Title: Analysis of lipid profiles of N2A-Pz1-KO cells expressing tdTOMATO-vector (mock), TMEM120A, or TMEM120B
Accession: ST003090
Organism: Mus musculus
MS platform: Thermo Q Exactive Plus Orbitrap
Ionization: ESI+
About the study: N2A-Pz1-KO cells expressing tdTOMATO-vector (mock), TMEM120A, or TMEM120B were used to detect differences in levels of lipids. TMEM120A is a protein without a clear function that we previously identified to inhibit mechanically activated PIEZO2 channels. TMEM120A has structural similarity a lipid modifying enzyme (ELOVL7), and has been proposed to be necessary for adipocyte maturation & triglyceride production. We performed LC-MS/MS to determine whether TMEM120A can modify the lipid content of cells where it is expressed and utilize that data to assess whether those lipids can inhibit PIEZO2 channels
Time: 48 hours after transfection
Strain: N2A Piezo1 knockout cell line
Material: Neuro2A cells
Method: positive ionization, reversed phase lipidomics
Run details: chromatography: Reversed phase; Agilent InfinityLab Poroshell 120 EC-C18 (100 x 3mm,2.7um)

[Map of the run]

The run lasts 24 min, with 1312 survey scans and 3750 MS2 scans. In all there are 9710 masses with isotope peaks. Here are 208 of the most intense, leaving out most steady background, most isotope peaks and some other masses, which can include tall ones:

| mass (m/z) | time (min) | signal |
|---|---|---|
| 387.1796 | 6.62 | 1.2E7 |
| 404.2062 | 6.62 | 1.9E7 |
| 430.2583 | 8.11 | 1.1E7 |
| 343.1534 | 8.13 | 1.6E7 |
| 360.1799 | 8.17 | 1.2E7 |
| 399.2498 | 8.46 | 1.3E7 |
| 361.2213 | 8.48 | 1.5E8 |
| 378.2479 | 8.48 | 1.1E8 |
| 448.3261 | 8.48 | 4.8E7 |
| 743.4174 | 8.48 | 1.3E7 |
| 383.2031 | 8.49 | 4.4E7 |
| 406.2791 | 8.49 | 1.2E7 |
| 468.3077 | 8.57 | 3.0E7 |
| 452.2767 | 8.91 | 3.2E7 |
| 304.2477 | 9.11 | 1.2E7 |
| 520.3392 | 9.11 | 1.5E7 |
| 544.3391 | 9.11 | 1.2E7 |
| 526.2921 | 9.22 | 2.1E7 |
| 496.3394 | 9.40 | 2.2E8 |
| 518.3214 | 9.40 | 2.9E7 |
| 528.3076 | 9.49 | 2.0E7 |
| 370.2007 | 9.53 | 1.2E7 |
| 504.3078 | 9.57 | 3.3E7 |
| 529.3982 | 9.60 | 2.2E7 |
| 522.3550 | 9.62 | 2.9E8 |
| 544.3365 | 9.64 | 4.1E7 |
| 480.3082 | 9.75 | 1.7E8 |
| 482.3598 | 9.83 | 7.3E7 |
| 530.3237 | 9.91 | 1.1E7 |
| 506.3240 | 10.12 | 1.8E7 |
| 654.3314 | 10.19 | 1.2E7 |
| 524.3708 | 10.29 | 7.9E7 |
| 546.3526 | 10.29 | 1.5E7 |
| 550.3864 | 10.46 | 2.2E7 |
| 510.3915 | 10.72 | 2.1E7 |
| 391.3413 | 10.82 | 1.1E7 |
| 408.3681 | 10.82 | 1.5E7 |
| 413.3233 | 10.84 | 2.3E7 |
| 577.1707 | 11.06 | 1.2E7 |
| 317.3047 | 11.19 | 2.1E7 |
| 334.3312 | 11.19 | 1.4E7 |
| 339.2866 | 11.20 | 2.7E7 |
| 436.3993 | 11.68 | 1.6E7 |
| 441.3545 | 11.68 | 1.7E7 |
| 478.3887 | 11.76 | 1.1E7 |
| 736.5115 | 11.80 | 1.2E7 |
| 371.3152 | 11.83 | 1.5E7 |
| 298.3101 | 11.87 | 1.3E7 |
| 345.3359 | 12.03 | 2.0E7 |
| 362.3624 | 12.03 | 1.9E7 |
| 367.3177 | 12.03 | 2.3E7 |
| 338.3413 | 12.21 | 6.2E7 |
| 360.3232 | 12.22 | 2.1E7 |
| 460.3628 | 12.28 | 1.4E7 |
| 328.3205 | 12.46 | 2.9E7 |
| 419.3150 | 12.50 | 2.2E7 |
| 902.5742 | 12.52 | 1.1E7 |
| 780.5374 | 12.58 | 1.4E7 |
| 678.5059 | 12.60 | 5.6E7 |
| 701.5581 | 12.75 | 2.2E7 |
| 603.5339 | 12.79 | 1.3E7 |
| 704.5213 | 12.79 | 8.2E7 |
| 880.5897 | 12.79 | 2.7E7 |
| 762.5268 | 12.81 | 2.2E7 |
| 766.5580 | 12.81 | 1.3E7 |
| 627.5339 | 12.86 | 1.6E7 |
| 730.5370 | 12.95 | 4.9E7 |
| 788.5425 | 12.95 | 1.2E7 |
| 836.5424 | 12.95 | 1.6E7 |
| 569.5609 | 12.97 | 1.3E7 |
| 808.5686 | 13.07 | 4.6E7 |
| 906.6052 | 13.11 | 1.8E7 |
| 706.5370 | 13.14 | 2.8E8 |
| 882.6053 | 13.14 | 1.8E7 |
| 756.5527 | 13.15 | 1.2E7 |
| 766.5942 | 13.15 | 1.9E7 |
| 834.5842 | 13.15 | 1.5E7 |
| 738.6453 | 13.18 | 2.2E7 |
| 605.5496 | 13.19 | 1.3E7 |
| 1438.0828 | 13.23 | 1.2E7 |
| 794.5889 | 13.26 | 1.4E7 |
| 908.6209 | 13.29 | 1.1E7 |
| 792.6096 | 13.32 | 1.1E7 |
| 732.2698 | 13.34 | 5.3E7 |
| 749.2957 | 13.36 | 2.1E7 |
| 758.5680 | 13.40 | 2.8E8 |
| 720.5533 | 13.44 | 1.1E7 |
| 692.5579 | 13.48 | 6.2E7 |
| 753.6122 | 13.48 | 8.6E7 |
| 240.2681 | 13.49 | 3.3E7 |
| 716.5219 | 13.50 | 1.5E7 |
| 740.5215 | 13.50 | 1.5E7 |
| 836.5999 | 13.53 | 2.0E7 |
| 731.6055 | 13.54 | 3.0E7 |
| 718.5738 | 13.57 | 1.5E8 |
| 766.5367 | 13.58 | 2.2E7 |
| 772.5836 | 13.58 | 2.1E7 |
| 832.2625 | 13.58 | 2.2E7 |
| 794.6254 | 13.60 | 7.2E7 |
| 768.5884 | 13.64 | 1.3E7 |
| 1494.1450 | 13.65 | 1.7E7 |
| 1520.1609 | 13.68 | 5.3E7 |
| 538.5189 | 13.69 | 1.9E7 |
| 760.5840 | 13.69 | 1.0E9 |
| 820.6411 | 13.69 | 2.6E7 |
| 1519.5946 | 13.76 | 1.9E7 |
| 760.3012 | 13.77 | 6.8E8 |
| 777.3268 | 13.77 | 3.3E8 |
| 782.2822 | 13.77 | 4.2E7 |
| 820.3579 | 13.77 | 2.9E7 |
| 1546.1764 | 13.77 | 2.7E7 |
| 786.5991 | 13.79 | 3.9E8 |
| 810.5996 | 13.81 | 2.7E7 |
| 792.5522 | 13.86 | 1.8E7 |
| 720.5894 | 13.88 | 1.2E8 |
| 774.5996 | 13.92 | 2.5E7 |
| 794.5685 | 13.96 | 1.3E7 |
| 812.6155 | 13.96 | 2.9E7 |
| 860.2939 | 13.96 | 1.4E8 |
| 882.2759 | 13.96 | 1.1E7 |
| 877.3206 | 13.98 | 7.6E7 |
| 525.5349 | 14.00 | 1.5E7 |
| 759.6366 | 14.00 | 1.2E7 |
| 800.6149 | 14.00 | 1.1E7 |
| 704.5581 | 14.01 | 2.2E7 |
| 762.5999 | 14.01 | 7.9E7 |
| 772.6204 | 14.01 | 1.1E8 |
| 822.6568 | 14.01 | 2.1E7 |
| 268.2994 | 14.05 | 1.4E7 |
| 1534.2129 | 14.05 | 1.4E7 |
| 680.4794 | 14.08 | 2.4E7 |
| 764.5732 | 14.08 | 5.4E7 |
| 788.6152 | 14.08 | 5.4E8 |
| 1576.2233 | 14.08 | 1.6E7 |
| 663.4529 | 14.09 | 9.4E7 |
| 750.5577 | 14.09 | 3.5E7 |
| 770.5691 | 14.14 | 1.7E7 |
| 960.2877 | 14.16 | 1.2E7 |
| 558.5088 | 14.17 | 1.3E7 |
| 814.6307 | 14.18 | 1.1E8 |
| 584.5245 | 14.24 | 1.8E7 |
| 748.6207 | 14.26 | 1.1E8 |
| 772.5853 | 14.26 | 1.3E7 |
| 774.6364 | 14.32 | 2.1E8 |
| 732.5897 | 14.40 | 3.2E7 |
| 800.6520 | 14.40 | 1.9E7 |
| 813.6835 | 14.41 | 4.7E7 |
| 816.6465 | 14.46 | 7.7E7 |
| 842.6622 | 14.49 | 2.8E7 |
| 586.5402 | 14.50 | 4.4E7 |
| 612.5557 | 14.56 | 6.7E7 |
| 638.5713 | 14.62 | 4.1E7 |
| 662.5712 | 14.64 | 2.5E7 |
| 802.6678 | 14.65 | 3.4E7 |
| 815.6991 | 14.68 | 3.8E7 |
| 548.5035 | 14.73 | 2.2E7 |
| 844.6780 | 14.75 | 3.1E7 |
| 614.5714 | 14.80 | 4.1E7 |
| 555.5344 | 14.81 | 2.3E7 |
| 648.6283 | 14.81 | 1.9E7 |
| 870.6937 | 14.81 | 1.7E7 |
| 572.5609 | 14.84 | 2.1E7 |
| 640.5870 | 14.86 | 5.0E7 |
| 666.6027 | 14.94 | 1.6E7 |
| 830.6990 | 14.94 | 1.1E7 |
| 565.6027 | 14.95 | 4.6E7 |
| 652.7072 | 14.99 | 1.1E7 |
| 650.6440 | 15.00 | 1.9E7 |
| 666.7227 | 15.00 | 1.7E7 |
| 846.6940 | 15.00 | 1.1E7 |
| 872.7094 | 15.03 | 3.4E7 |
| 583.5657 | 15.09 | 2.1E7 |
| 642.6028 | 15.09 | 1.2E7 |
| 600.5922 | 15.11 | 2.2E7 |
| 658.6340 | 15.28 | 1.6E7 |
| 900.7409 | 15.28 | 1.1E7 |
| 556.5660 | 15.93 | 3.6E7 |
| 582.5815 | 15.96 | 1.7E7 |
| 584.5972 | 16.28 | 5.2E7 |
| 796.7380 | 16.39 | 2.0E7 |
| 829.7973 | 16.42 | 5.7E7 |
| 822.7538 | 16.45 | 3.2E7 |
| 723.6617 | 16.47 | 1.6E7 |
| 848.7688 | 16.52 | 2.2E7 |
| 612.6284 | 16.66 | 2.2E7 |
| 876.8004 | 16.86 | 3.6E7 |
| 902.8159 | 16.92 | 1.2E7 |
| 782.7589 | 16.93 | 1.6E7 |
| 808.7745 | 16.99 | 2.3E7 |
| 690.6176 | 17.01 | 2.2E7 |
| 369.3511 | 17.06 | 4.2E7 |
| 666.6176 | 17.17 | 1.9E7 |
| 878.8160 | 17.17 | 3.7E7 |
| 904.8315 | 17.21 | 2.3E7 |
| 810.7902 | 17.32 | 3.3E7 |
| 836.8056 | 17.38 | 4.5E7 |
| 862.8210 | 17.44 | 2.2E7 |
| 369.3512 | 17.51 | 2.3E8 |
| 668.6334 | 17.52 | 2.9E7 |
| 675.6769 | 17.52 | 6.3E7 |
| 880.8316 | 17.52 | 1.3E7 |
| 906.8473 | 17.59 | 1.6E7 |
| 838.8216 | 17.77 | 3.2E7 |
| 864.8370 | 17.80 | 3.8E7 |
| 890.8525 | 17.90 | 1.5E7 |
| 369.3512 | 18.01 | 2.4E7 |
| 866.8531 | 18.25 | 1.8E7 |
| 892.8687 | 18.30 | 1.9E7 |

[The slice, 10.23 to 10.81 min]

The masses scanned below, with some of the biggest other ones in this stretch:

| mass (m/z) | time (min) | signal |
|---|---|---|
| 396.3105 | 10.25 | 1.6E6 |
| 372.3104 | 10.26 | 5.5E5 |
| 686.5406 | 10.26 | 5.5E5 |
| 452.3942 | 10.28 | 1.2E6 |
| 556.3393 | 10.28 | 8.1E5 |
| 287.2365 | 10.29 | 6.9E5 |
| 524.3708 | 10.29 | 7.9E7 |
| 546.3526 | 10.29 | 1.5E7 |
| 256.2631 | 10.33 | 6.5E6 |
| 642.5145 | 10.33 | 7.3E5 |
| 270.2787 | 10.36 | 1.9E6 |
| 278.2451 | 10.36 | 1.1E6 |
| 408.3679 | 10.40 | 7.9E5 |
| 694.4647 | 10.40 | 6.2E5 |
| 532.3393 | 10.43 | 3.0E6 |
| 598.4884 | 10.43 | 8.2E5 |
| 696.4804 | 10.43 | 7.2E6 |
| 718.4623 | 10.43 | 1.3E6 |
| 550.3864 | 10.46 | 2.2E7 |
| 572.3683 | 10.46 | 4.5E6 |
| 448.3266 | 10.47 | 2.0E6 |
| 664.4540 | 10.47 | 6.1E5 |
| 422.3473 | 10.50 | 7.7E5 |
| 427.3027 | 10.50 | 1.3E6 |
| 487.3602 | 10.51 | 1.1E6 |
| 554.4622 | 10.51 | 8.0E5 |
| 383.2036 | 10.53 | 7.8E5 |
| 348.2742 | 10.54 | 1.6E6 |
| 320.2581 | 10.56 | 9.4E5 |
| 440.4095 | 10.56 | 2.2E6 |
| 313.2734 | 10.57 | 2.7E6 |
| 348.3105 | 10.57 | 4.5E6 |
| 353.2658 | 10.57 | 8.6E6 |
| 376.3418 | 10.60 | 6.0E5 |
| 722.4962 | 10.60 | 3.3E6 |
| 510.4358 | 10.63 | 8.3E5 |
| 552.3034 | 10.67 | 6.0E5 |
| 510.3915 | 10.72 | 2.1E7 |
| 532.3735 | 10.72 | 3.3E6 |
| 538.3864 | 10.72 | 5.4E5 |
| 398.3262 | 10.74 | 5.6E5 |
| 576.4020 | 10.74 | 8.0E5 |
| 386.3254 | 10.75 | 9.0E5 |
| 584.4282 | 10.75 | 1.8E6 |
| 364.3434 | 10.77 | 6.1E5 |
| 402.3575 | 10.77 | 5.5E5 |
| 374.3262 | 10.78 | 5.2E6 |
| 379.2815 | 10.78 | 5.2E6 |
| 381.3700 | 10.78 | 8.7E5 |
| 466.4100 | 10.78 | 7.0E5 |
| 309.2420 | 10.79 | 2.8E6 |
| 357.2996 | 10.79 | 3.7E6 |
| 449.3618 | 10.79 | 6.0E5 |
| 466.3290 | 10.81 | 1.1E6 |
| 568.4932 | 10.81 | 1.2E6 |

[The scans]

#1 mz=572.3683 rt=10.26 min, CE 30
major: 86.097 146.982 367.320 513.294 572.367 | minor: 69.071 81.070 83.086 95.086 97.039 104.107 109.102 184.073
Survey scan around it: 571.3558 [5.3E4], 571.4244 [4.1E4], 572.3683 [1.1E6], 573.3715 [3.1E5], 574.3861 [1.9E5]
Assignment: C28H56NNaO7P+; most likely C28H56NO7P as [M+Na]+. No structure assigned. Class: Glycerophospholipids.
Assigned peaks: 69.071 C5H9+ | 81.070 C6H9+ | 83.086 C6H11+ | 86.097 C5H12N+ | 95.086 C7H11+ | 104.107 C5H14NO+ | 109.102 C8H13+ | 146.982 C2H5NaO4P+ | 367.320 C21H44NaO3+ | 572.367 C28H56NNaO7P+ (precursor)

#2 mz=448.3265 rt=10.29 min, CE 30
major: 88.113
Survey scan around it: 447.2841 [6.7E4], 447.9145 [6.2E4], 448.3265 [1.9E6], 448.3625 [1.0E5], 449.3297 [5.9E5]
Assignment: By mass alone: 88.113 C5H14N+. Tentative formulas, best first: C23H46NO7+, score 0.85.

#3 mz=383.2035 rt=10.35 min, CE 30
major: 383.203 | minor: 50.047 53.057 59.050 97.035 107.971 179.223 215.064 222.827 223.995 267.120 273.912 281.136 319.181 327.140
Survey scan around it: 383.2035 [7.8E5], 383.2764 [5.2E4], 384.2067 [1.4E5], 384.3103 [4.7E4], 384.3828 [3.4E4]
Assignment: Tentative composition C18H32NaO7+.

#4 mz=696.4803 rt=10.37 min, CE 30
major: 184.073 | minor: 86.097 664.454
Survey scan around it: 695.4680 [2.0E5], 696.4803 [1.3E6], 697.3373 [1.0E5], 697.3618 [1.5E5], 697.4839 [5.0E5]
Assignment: Tentatively the lipid PC 27:0;O2 (C35H70NO10P, [M+H]+).
Assigned peaks: 86.097 C5H12N+ | 184.073 C5H15NO4P+

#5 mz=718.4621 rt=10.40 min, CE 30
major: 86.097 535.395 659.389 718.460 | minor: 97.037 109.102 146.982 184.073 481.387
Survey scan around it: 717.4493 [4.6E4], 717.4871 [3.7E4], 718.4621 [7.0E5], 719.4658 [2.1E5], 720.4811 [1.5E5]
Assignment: Elutes with scan 4, and together they fit one molecule, C35H70NO10P, as [M+H]+ there and [M+Na]+ here. So this ion is probably C35H70NNaO10P+.
Assigned peaks: 86.097 C5H12N+ | 109.102 C8H13+ | 146.982 C2H5NaO4P+ | 481.387 C27H54NaO5+ | 659.389 C32H61NaO10P+ | 718.460 C35H70NNaO10P+ (precursor)

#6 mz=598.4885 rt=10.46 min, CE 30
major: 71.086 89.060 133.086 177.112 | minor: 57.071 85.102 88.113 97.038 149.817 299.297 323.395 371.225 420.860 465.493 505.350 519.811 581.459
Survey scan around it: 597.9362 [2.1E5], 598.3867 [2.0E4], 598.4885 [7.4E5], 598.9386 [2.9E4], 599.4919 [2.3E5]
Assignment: Tentatively CCCCCCCCCCCCCCCOCCOCCOCCOCCOCCOCCOCCOCCO or a related isomer (C31H64O9, [M+NH4]+). Class: Organooxygen compounds.
Assigned peaks: 57.071 C4H9+ | 71.086 C5H11+ | 85.102 C6H13+

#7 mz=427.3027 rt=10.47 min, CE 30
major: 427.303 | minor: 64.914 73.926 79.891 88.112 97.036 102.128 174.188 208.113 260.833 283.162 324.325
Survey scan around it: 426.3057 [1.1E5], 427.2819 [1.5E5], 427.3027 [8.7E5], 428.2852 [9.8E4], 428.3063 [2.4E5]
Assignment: By mass alone: 102.128 C6H16N+, 88.112 C5H14N+.

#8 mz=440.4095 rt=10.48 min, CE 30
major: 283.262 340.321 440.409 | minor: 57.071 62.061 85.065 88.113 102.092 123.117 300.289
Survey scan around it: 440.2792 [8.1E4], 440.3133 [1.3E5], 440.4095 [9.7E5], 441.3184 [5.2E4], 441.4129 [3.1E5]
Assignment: C27H54NO3+; most likely C27H53NO3 as [M+H]+. No structure assigned.

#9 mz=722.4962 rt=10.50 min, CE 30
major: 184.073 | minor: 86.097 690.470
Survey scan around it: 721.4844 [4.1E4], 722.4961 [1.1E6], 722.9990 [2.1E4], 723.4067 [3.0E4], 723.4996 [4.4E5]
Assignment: Tentatively the lipid PC 29:1;O2 (C37H72NO10P, [M+H]+).
Assigned peaks: 86.097 C5H12N+ | 184.073 C5H15NO4P+

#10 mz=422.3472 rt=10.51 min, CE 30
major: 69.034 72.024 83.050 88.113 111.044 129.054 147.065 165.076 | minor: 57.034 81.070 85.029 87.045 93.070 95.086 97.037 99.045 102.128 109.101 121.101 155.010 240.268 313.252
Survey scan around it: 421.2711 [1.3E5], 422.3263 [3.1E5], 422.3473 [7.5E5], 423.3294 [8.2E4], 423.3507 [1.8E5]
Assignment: Tentative composition C22H48NO6+.
Assigned peaks: 57.034 C3H5O+ | 69.034 C4H5O+ | 81.070 C6H9+ | 83.050 C5H7O+ | 85.029 C4H5O2+ | 87.045 C4H7O2+ | 88.113 C5H14N+ | 93.070 C7H9+ | 95.086 C7H11+ | 99.045 C5H7O2+ | 102.128 C6H16N+ | 109.101 C8H13+ | 111.044 C6H7O2+ | 121.101 C9H13+ | 129.054 C6H9O3+ | 147.065 C6H11O4+ | 165.076 C6H13O5+ | 240.268 C16H34N+

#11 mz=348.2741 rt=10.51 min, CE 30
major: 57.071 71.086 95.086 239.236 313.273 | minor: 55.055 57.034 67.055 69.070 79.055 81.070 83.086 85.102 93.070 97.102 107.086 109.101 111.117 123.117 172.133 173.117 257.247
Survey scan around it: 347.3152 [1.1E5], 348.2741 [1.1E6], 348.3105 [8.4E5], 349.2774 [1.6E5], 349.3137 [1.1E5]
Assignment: Tentative composition C18H38NO5+.
Assigned peaks: 55.055 C4H7+ | 57.034 C3H5O+ | 57.071 C4H9+ | 67.055 C5H7+ | 69.070 C5H9+ | 71.086 C5H11+ | 79.055 C6H7+ | 81.070 C6H9+ | 83.086 C6H11+ | 85.102 C6H13+ | 93.070 C7H9+ | 95.086 C7H11+ | 97.102 C7H13+ | 107.086 C8H11+ | 109.101 C8H13+ | 111.117 C8H15+ | 123.117 C9H15+ | 172.133 C9H18NO2+ | 173.117 C9H17O3+

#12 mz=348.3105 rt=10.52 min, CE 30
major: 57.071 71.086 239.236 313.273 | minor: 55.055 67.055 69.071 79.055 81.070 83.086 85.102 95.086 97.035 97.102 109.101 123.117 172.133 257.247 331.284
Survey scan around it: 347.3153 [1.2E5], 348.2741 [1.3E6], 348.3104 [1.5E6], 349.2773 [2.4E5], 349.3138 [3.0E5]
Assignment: The ion is C19H42NO4+.
Assigned peaks: 55.055 C4H7+ | 57.071 C4H9+ | 67.055 C5H7+ | 69.071 C5H9+ | 71.086 C5H11+ | 79.055 C6H7+ | 81.070 C6H9+ | 83.086 C6H11+ | 85.102 C6H13+ | 95.086 C7H11+ | 97.102 C7H13+ | 109.101 C8H13+ | 123.117 C9H15+ | 172.133 C9H18NO2+ | 257.247 C16H33O2+

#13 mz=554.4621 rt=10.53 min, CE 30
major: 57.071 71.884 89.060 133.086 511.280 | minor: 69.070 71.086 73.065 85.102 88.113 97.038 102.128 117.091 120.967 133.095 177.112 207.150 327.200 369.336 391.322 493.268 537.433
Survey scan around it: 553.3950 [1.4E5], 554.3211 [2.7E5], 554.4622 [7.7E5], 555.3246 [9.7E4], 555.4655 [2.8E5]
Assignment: Tentatively CCCCCCCCCCCCCCCOCCOCCOCCOCCOCCOCCOCCO or a related isomer (C29H60O8, [M+NH4]+). Class: Organooxygen compounds.
Assigned peaks: 57.071 C4H9+ | 69.070 C5H9+ | 71.086 C5H11+ | 73.065 C4H9O+ | 85.102 C6H13+ | 117.091 C6H13O2+

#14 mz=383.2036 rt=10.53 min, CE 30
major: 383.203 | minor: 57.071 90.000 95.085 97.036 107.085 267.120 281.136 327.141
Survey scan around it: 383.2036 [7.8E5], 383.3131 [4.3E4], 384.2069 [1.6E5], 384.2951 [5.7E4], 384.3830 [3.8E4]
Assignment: The ion is C18H32NaO7+.

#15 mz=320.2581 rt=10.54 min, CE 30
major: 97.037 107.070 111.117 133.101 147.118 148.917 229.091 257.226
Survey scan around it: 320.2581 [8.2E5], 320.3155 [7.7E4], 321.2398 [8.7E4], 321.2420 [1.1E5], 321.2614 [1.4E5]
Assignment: The ion is C20H34NO2+.

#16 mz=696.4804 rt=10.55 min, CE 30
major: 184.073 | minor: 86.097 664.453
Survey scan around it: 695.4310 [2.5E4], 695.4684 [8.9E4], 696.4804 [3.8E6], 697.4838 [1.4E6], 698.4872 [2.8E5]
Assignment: Tentatively the lipid PC 27:0;O2 (C35H70NO10P, [M+H]+).
Assigned peaks: 86.097 C5H12N+ | 184.073 C5H15NO4P+

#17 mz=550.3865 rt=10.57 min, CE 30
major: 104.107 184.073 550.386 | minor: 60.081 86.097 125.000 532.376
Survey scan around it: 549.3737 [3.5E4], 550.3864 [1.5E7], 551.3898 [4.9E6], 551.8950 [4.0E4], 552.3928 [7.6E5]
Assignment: This mass peaks at the same time as that of scan 1, and together they fit one molecule, C28H56NO7P, as [M+Na]+ there and [M+H]+ here. Fragments are those of a lysophosphatidylcholine. Mass fits LPC 20:1, C28H56NO7P, as [M+H]+.
Assigned peaks: 60.081 C3H10N+ | 86.097 C5H12N+ | 104.107 C5H14NO+ | 125.000 C2H6O4P+ | 184.073 C5H15NO4P+ | 532.376 C28H55NO6P+ | 550.386 C28H57NO7P+ (precursor)

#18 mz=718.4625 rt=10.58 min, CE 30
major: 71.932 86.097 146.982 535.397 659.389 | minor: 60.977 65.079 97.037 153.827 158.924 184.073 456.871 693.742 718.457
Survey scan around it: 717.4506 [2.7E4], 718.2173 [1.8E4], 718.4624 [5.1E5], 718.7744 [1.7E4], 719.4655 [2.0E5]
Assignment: This mass peaks at the same time as that of scan 4, and the two masses fit one molecule, C35H70NO10P, as [M+H]+ there and [M+Na]+ here. Tentatively the lipid PC 27:0;O2 (C35H70NO10P, [M+Na]+).
Assigned peaks: 86.097 C5H12N+ | 146.982 C2H5NaO4P+ | 535.397 C30H56NaO6+ | 659.389 C32H61NaO10P+ | 718.457 C35H70NNaO10P+ (precursor)

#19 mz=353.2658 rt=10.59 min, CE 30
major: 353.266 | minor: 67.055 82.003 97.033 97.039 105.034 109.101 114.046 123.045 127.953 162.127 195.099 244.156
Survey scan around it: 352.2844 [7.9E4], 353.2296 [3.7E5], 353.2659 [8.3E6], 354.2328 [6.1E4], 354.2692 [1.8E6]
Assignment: Elutes with scan 12, and the two masses fit one molecule, C19H38O4, as [M+NH4]+ there and [M+Na]+ here. That would make the ion C19H38NaO4+.

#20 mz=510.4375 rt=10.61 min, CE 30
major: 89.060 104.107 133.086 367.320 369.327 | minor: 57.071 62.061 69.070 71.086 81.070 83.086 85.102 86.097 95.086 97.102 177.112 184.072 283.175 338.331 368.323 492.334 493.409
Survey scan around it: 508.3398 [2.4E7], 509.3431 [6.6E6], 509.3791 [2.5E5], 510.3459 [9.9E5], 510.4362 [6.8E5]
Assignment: By mass alone: 133.086 C6H13O3+, 104.107 C5H14NO+, 97.102 C7H13+, 95.086 C7H11+, 89.060 C4H9O2+, 85.102 C6H13+, 83.086 C6H11+, 81.070 C6H9+, 69.070 C5H9+. The spectrum may be mixed.

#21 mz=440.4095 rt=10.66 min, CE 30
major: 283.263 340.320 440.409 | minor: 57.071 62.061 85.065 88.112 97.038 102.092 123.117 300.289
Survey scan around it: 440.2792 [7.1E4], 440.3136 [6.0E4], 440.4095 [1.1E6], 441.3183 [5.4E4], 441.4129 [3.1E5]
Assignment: C27H54NO3+; most likely C27H53NO3 as [M+H]+. No structure assigned.

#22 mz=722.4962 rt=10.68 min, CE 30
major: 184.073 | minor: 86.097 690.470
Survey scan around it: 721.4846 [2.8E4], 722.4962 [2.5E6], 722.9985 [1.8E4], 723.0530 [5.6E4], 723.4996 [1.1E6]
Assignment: Tentatively the lipid PC 29:1;O2 (C37H72NO10P, [M+H]+).
Assigned peaks: 86.097 C5H12N+ | 184.073 C5H15NO4P+

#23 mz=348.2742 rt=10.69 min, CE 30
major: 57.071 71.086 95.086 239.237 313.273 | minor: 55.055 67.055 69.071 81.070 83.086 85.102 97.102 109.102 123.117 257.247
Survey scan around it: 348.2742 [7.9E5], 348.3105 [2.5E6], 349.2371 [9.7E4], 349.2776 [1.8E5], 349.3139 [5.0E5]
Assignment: Tentative composition C18H38NO5+. The spectrum may be mixed.
Assigned peaks: 55.055 C4H7+ | 57.071 C4H9+ | 67.055 C5H7+ | 69.071 C5H9+ | 71.086 C5H11+ | 81.070 C6H9+ | 83.086 C6H11+ | 85.102 C6H13+ | 95.086 C7H11+ | 97.102 C7H13+ | 109.102 C8H13+ | 123.117 C9H15+ | 239.237 C16H31O+ | 257.247 C16H33O2+

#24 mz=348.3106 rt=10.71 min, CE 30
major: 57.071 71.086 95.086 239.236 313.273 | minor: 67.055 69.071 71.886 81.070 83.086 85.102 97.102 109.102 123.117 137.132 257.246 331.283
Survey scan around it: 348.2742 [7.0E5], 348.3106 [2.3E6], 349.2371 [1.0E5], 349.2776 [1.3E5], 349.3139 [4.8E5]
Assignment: The ion is C19H42NO4+.
Assigned peaks: 57.071 C4H9+ | 67.055 C5H7+ | 69.071 C5H9+ | 71.086 C5H11+ | 81.070 C6H9+ | 83.086 C6H11+ | 85.102 C6H13+ | 95.086 C7H11+ | 97.102 C7H13+ | 109.102 C8H13+ | 123.117 C9H15+ | 137.132 C10H17+

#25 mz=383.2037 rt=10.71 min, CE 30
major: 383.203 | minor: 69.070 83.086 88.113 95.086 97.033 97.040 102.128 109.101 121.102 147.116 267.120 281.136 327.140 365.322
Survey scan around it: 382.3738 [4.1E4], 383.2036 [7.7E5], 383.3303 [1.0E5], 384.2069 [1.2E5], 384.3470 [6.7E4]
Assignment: Tentative composition C18H32NaO7+.

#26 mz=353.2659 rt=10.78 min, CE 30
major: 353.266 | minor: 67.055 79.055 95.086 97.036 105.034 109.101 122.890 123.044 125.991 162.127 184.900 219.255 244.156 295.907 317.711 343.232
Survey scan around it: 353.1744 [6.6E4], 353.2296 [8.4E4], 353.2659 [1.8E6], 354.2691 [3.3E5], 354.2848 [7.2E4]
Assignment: This mass peaks at the same time as that of scan 12, and the two masses fit one molecule, C19H38O4, as [M+NH4]+ there and [M+Na]+ here. The ion is then C19H38NaO4+.

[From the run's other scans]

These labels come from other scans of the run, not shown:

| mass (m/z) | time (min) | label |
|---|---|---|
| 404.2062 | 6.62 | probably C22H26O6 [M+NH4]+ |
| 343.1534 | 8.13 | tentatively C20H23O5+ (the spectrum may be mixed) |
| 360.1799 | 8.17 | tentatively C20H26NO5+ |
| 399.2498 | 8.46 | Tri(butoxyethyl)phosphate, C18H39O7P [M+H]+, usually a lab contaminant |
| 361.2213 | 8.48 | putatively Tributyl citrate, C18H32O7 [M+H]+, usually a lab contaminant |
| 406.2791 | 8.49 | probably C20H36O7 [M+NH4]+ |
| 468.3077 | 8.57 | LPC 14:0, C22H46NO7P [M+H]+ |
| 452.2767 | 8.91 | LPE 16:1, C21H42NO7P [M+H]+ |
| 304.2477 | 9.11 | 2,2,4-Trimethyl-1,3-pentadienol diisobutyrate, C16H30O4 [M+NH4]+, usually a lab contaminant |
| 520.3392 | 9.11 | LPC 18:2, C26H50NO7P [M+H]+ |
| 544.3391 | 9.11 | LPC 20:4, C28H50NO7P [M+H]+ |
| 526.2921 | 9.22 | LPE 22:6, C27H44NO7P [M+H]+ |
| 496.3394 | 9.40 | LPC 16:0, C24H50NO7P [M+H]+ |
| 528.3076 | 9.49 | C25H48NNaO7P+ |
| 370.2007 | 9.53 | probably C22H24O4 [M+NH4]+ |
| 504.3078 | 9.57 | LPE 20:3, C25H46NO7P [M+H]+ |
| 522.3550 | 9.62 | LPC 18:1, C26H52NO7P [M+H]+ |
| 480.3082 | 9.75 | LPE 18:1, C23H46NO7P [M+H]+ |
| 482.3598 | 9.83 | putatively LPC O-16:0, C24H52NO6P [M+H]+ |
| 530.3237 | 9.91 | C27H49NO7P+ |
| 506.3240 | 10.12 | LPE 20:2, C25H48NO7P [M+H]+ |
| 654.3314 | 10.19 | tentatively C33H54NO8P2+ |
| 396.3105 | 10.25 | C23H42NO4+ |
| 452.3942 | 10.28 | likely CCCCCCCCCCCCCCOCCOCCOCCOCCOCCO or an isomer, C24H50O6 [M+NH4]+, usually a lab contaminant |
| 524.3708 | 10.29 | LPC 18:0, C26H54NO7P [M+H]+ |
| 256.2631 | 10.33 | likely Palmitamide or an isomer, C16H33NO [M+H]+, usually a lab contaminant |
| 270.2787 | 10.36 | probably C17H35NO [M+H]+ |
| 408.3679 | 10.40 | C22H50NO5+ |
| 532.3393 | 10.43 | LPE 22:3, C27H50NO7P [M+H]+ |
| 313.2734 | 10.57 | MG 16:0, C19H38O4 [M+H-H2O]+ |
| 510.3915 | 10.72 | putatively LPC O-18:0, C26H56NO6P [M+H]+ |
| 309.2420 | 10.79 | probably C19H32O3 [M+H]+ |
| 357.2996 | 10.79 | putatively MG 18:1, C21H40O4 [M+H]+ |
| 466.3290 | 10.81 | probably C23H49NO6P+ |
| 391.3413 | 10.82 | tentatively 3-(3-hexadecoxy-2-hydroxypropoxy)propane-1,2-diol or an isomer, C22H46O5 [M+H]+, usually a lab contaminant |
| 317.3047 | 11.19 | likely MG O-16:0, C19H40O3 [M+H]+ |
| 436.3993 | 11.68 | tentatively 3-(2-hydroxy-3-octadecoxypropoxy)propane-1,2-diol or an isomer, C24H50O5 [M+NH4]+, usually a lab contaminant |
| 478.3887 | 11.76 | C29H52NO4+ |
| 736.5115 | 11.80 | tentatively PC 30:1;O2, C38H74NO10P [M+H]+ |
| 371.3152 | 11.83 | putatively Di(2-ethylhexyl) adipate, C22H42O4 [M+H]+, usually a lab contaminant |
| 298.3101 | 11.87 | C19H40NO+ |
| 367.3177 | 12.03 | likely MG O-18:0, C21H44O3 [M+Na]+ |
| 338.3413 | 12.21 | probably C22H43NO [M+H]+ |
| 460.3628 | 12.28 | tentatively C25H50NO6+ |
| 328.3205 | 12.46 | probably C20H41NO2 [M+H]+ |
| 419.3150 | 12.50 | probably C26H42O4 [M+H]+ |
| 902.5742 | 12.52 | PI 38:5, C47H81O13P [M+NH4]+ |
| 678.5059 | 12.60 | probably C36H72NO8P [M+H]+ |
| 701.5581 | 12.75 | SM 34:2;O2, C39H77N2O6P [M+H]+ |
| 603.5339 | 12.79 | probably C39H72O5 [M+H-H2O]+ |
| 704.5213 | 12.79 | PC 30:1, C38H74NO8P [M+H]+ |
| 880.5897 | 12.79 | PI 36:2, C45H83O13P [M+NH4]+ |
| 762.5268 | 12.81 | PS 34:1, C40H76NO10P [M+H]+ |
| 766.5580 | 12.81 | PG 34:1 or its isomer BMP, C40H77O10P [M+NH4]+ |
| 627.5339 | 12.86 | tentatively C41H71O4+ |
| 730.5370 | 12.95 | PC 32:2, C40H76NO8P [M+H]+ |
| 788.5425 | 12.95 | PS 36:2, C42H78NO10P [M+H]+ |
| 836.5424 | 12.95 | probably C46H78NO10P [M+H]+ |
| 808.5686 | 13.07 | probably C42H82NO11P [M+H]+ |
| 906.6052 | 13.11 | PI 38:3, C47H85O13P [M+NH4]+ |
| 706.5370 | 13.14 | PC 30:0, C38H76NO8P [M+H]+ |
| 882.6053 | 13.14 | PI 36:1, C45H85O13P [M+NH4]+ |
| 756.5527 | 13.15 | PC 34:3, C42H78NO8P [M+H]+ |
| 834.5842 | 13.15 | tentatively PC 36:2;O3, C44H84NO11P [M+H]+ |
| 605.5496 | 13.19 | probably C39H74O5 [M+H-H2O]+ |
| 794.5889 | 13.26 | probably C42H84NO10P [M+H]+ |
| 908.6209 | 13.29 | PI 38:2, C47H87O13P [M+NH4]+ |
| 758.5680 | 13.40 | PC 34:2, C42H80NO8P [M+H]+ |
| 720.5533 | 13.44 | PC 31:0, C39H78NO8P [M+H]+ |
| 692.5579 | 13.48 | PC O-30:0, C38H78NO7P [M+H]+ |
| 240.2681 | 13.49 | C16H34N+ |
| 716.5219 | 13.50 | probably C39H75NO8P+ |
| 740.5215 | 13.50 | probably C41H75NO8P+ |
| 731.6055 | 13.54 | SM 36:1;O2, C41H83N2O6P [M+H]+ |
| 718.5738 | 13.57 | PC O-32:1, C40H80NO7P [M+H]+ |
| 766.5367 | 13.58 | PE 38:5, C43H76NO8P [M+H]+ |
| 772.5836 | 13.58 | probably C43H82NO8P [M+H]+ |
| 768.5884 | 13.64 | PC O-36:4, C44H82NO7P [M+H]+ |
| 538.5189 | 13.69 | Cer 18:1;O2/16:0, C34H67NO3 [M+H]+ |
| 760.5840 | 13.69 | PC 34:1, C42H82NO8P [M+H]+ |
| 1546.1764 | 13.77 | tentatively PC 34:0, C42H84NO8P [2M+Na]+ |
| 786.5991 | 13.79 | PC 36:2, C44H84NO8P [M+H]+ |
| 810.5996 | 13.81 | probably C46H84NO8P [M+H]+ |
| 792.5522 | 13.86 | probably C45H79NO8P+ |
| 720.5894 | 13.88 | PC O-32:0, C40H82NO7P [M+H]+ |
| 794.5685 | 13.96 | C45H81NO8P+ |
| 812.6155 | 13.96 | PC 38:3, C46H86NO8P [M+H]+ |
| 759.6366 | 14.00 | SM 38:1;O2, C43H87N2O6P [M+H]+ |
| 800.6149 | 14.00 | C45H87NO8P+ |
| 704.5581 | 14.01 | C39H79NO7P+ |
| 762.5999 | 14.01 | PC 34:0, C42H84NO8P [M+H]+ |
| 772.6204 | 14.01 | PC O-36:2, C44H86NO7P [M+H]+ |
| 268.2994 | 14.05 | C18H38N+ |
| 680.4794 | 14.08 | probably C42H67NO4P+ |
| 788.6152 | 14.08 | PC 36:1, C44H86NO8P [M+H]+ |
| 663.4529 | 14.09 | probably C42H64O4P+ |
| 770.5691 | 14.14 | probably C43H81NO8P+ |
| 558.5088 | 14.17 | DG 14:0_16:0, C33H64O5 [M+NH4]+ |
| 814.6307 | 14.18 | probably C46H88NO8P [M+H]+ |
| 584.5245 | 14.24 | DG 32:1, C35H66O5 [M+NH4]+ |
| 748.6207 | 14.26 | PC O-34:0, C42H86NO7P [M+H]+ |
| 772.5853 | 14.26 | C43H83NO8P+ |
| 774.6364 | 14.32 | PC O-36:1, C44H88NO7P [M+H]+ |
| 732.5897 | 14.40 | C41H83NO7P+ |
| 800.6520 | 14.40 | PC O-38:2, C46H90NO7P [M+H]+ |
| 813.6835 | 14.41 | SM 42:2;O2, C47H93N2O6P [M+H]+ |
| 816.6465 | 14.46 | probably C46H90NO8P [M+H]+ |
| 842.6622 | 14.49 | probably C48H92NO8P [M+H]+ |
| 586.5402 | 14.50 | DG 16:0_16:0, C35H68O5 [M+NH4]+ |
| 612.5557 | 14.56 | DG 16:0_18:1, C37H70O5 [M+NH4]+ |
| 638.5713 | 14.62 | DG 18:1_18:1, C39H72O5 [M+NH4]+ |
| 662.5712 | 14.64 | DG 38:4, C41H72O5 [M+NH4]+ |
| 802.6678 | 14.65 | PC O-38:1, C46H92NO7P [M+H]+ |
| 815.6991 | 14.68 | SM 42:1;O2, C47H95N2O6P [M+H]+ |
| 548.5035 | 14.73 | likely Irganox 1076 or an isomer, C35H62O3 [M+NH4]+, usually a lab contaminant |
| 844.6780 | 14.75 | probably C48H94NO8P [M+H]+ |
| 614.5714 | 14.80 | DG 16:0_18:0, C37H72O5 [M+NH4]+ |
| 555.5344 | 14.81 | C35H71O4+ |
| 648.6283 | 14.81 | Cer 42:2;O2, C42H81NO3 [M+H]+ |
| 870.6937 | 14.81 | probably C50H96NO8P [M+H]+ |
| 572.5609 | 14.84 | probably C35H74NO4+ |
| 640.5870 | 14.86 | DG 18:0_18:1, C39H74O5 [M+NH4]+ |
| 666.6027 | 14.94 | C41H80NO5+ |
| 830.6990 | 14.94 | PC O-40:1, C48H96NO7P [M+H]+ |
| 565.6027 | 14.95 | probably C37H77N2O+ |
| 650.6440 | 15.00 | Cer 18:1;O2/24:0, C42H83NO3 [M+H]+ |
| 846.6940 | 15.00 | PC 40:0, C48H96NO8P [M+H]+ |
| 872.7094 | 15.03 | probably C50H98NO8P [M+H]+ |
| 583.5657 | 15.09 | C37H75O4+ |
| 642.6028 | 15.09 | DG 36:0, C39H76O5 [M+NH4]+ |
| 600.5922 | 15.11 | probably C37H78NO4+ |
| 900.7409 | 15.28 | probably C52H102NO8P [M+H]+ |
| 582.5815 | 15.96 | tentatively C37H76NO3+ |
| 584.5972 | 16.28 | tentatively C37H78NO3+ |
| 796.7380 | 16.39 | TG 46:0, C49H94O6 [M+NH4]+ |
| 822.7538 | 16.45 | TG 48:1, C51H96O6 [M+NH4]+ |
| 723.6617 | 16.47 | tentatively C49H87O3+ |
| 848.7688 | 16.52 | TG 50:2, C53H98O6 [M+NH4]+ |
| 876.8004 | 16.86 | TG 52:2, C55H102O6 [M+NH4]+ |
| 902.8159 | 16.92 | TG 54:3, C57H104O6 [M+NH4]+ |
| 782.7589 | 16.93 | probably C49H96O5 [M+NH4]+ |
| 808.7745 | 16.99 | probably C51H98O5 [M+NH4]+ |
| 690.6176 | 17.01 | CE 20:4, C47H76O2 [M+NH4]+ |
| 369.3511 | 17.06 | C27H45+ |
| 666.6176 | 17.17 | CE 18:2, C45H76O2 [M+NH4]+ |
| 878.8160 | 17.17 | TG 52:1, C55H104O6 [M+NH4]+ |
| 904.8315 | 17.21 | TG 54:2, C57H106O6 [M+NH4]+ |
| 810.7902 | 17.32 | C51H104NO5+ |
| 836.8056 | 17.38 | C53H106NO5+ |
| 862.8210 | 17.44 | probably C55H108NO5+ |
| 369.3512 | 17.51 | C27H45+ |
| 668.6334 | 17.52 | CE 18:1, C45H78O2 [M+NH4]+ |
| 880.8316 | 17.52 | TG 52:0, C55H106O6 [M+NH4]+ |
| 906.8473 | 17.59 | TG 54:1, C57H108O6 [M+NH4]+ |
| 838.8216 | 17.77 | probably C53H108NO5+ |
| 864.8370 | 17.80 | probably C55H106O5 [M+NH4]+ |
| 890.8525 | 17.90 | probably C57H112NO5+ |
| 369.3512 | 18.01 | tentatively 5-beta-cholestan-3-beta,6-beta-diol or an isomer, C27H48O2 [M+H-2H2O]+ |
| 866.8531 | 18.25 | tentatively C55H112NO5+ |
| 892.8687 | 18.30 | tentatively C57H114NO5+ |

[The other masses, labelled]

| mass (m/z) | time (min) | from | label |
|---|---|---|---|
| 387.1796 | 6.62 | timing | probably [M+H]+ of the molecule that gives 404.2062 (C22H26O6) |
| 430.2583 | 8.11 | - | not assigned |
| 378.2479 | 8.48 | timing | probably [M+NH4]+ of the molecule that gives 361.2213 (putatively Tributyl citrate), usually a lab contaminant |
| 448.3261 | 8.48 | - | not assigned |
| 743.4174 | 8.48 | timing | probably [2M+Na]+ of the molecule that gives 361.2213 (putatively Tributyl citrate), usually a lab contaminant |
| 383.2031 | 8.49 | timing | probably [M+Na]+ of the molecule that gives 361.2213 (putatively Tributyl citrate), usually a lab contaminant |
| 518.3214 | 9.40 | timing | probably [M+Na]+ of the molecule that gives 496.3394 (LPC 16:0) |
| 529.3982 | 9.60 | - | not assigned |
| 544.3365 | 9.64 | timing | probably [M+Na]+ of the molecule that gives 522.3550 (LPC 18:1) |
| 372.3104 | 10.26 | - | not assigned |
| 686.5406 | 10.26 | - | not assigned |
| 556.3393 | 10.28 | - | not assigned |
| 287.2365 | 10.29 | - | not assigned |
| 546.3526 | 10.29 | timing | probably [M+Na]+ of the molecule that gives 524.3708 (LPC 18:0) |
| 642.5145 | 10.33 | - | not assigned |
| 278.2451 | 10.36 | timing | probably [M+Na]+ of the molecule that gives 256.2631 (likely Palmitamide or an isomer), usually a lab contaminant |
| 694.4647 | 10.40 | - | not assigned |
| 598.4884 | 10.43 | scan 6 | tentatively CCCCCCCCCCCCCCCOCCOCCOCCOCCOCCOCCOCCOCCO or an isomer, C31H64O9 [M+NH4]+, usually a lab contaminant |
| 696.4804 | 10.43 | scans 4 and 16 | tentatively PC 27:0;O2, C35H70NO10P [M+H]+ |
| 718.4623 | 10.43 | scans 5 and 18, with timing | probably [M+Na]+ of the molecule that gives 696.4804 (tentatively PC 27:0;O2) |
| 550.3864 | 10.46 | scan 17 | LPC 20:1, C28H56NO7P [M+H]+ |
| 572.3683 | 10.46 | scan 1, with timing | probably [M+Na]+ of the molecule that gives 550.3864 (LPC 20:1) |
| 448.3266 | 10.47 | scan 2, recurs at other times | not assigned (perhaps background, or a peak's tail) |
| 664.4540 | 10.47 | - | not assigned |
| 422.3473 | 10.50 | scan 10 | tentatively C22H48NO6+ |
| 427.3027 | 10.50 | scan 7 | not assigned |
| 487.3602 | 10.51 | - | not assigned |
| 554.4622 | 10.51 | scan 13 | tentatively CCCCCCCCCCCCCCCOCCOCCOCCOCCOCCOCCOCCO or an isomer, C29H60O8 [M+NH4]+, usually a lab contaminant |
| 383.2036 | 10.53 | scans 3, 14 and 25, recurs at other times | tentatively C18H32NaO7+ (perhaps background, or a peak's tail) |
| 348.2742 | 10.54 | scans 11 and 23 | tentatively C18H38NO5+ |
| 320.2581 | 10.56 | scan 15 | probably C20H34NO2+ |
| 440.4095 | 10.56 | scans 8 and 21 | probably C27H53NO3 [M+H]+ |
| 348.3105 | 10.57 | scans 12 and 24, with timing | probably [M+NH4]+ of the molecule that gives 313.2734 (MG 16:0) |
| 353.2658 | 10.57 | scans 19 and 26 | probably C19H38NaO4+ |
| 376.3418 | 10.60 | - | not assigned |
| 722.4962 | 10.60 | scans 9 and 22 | tentatively PC 29:1;O2, C37H72NO10P [M+H]+ |
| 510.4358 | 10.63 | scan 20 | not assigned |
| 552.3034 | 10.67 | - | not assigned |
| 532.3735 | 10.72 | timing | probably [M+Na]+ of the molecule that gives 510.3915 (putatively LPC O-18:0) |
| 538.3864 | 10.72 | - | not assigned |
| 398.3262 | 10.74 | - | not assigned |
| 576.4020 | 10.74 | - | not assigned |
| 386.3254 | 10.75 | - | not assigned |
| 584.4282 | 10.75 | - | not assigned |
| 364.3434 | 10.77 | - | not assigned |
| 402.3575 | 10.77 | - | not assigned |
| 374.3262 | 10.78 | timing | probably [M+NH4]+ of the molecule that gives 357.2996 (putatively MG 18:1) |
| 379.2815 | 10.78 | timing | probably [M+Na]+ of the molecule that gives 357.2996 (putatively MG 18:1) |
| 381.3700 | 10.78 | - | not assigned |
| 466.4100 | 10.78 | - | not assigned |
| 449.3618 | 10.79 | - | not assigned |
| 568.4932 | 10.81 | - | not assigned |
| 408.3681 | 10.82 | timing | probably [M+NH4]+ of the molecule that gives 391.3413 (C22H46O5), usually a lab contaminant |
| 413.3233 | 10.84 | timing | probably [M+Na]+ of the molecule that gives 391.3413 (C22H46O5), usually a lab contaminant |
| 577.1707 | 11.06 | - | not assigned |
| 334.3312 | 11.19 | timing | probably [M+NH4]+ of the molecule that gives 317.3047 (likely MG O-16:0) |
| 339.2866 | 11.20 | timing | probably [M+Na]+ of the molecule that gives 317.3047 (likely MG O-16:0) |
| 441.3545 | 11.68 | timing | probably [M+Na]+ of the molecule that gives 436.3993 (C24H50O5), usually a lab contaminant |
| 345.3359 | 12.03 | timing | probably [M+H]+ of the molecule that gives 367.3177 (likely MG O-18:0) |
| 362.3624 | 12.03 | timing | probably [M+NH4]+ of the molecule that gives 367.3177 (likely MG O-18:0) |
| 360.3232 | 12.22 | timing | probably [M+Na]+ of the molecule that gives 338.3413 (C22H43NO) |
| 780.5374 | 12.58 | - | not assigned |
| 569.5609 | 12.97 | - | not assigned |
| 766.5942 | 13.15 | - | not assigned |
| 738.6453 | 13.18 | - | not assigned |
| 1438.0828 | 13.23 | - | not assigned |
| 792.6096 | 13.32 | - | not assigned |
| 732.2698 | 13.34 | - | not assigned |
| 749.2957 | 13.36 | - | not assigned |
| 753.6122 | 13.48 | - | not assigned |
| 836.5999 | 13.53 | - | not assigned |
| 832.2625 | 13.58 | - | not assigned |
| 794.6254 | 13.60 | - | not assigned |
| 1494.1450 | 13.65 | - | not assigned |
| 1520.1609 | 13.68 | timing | probably [2M+H]+ of the molecule that gives 760.5840 (PC 34:1) |
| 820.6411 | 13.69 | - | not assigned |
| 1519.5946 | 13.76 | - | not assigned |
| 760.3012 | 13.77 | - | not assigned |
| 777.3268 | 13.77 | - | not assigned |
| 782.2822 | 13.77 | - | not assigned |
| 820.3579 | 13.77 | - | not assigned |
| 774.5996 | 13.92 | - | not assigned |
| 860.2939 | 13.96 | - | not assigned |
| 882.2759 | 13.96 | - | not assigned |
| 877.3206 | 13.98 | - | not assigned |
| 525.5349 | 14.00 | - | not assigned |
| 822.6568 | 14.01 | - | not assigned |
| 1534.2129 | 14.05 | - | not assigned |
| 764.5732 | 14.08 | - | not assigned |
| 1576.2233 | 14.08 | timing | probably [2M+H]+ of the molecule that gives 788.6152 (PC 36:1) |
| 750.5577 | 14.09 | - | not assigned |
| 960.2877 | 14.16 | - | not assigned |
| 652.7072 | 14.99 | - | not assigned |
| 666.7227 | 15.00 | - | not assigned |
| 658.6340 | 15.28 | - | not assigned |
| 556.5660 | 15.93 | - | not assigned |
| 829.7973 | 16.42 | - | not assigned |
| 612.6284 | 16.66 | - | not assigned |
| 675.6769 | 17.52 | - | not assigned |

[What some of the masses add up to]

- At 6.62 min, 2 masses probably come from one molecule, C22H26O6: 404.2062 [M+NH4]+ and 387.1796 [M+H]+.
- At 8.48 min, 4 masses probably come from one molecule, putatively Tributyl citrate (C18H32O7), usually a lab contaminant: 361.2213 [M+H]+, 383.2031 [M+Na]+, 378.2479 [M+NH4]+ and 743.4174 [2M+Na]+.
- At 9.40 min, 2 masses probably come from one molecule, LPC 16:0 (C24H50NO7P): 496.3394 [M+H]+ and 518.3214 [M+Na]+.
- At 9.62 min, 2 masses probably come from one molecule, LPC 18:1 (C26H52NO7P): 522.3550 [M+H]+ and 544.3365 [M+Na]+.
- At 10.29 min, 2 masses probably come from one molecule, LPC 18:0 (C26H54NO7P): 524.3708 [M+H]+ and 546.3526 [M+Na]+.
- At 10.33 min, 2 masses probably come from one molecule, likely Palmitamide or an isomer (C16H33NO), usually a lab contaminant: 256.2631 [M+H]+ and 278.2451 [M+Na]+.
- At 10.43 min, 2 masses probably come from one molecule, tentatively PC 27:0;O2 (C35H70NO10P): 696.4804 [M+H]+ and 718.4623 [M+Na]+.
- At 10.46 min, 2 masses probably come from one molecule, LPC 20:1 (C28H56NO7P): 550.3864 [M+H]+ and 572.3683 [M+Na]+.
- At 10.57 min, 2 masses probably come from one molecule, MG 16:0 (C19H38O4): 313.2734 [M+H-H2O]+ and 348.3105 [M+NH4]+.
- At 10.72 min, 2 masses probably come from one molecule, putatively LPC O-18:0 (C26H56NO6P): 510.3915 [M+H]+ and 532.3735 [M+Na]+.
- At 10.79 min, 3 masses probably come from one molecule, putatively MG 18:1 (C21H40O4): 357.2996 [M+H]+, 379.2815 [M+Na]+ and 374.3262 [M+NH4]+.
- At 10.82 min, 3 masses probably come from one molecule, tentatively 3-(3-hexadecoxy-2-hydroxypropoxy)propane-1,2-diol or an isomer (C22H46O5), usually a lab contaminant: 391.3413 [M+H]+, 413.3233 [M+Na]+ and 408.3681 [M+NH4]+.
- At 11.19 min, 3 masses probably come from one molecule, likely MG O-16:0 (C19H40O3): 317.3047 [M+H]+, 339.2866 [M+Na]+ and 334.3312 [M+NH4]+.
- At 11.68 min, 2 masses probably come from one molecule, tentatively 3-(2-hydroxy-3-octadecoxypropoxy)propane-1,2-diol or an isomer (C24H50O5), usually a lab contaminant: 436.3993 [M+NH4]+ and 441.3545 [M+Na]+.
- At 12.03 min, 3 masses probably come from one molecule, likely MG O-18:0 (C21H44O3): 367.3177 [M+Na]+, 345.3359 [M+H]+ and 362.3624 [M+NH4]+.
- At 12.21 min, 2 masses probably come from one molecule, C22H43NO: 338.3413 [M+H]+ and 360.3232 [M+Na]+.
- At 13.69 min, 2 masses probably come from one molecule, PC 34:1 (C42H82NO8P): 760.5840 [M+H]+ and 1520.1609 [2M+H]+.
- At 14.08 min, 2 masses probably come from one molecule, PC 36:1 (C44H86NO8P): 788.6152 [M+H]+ and 1576.2233 [2M+H]+.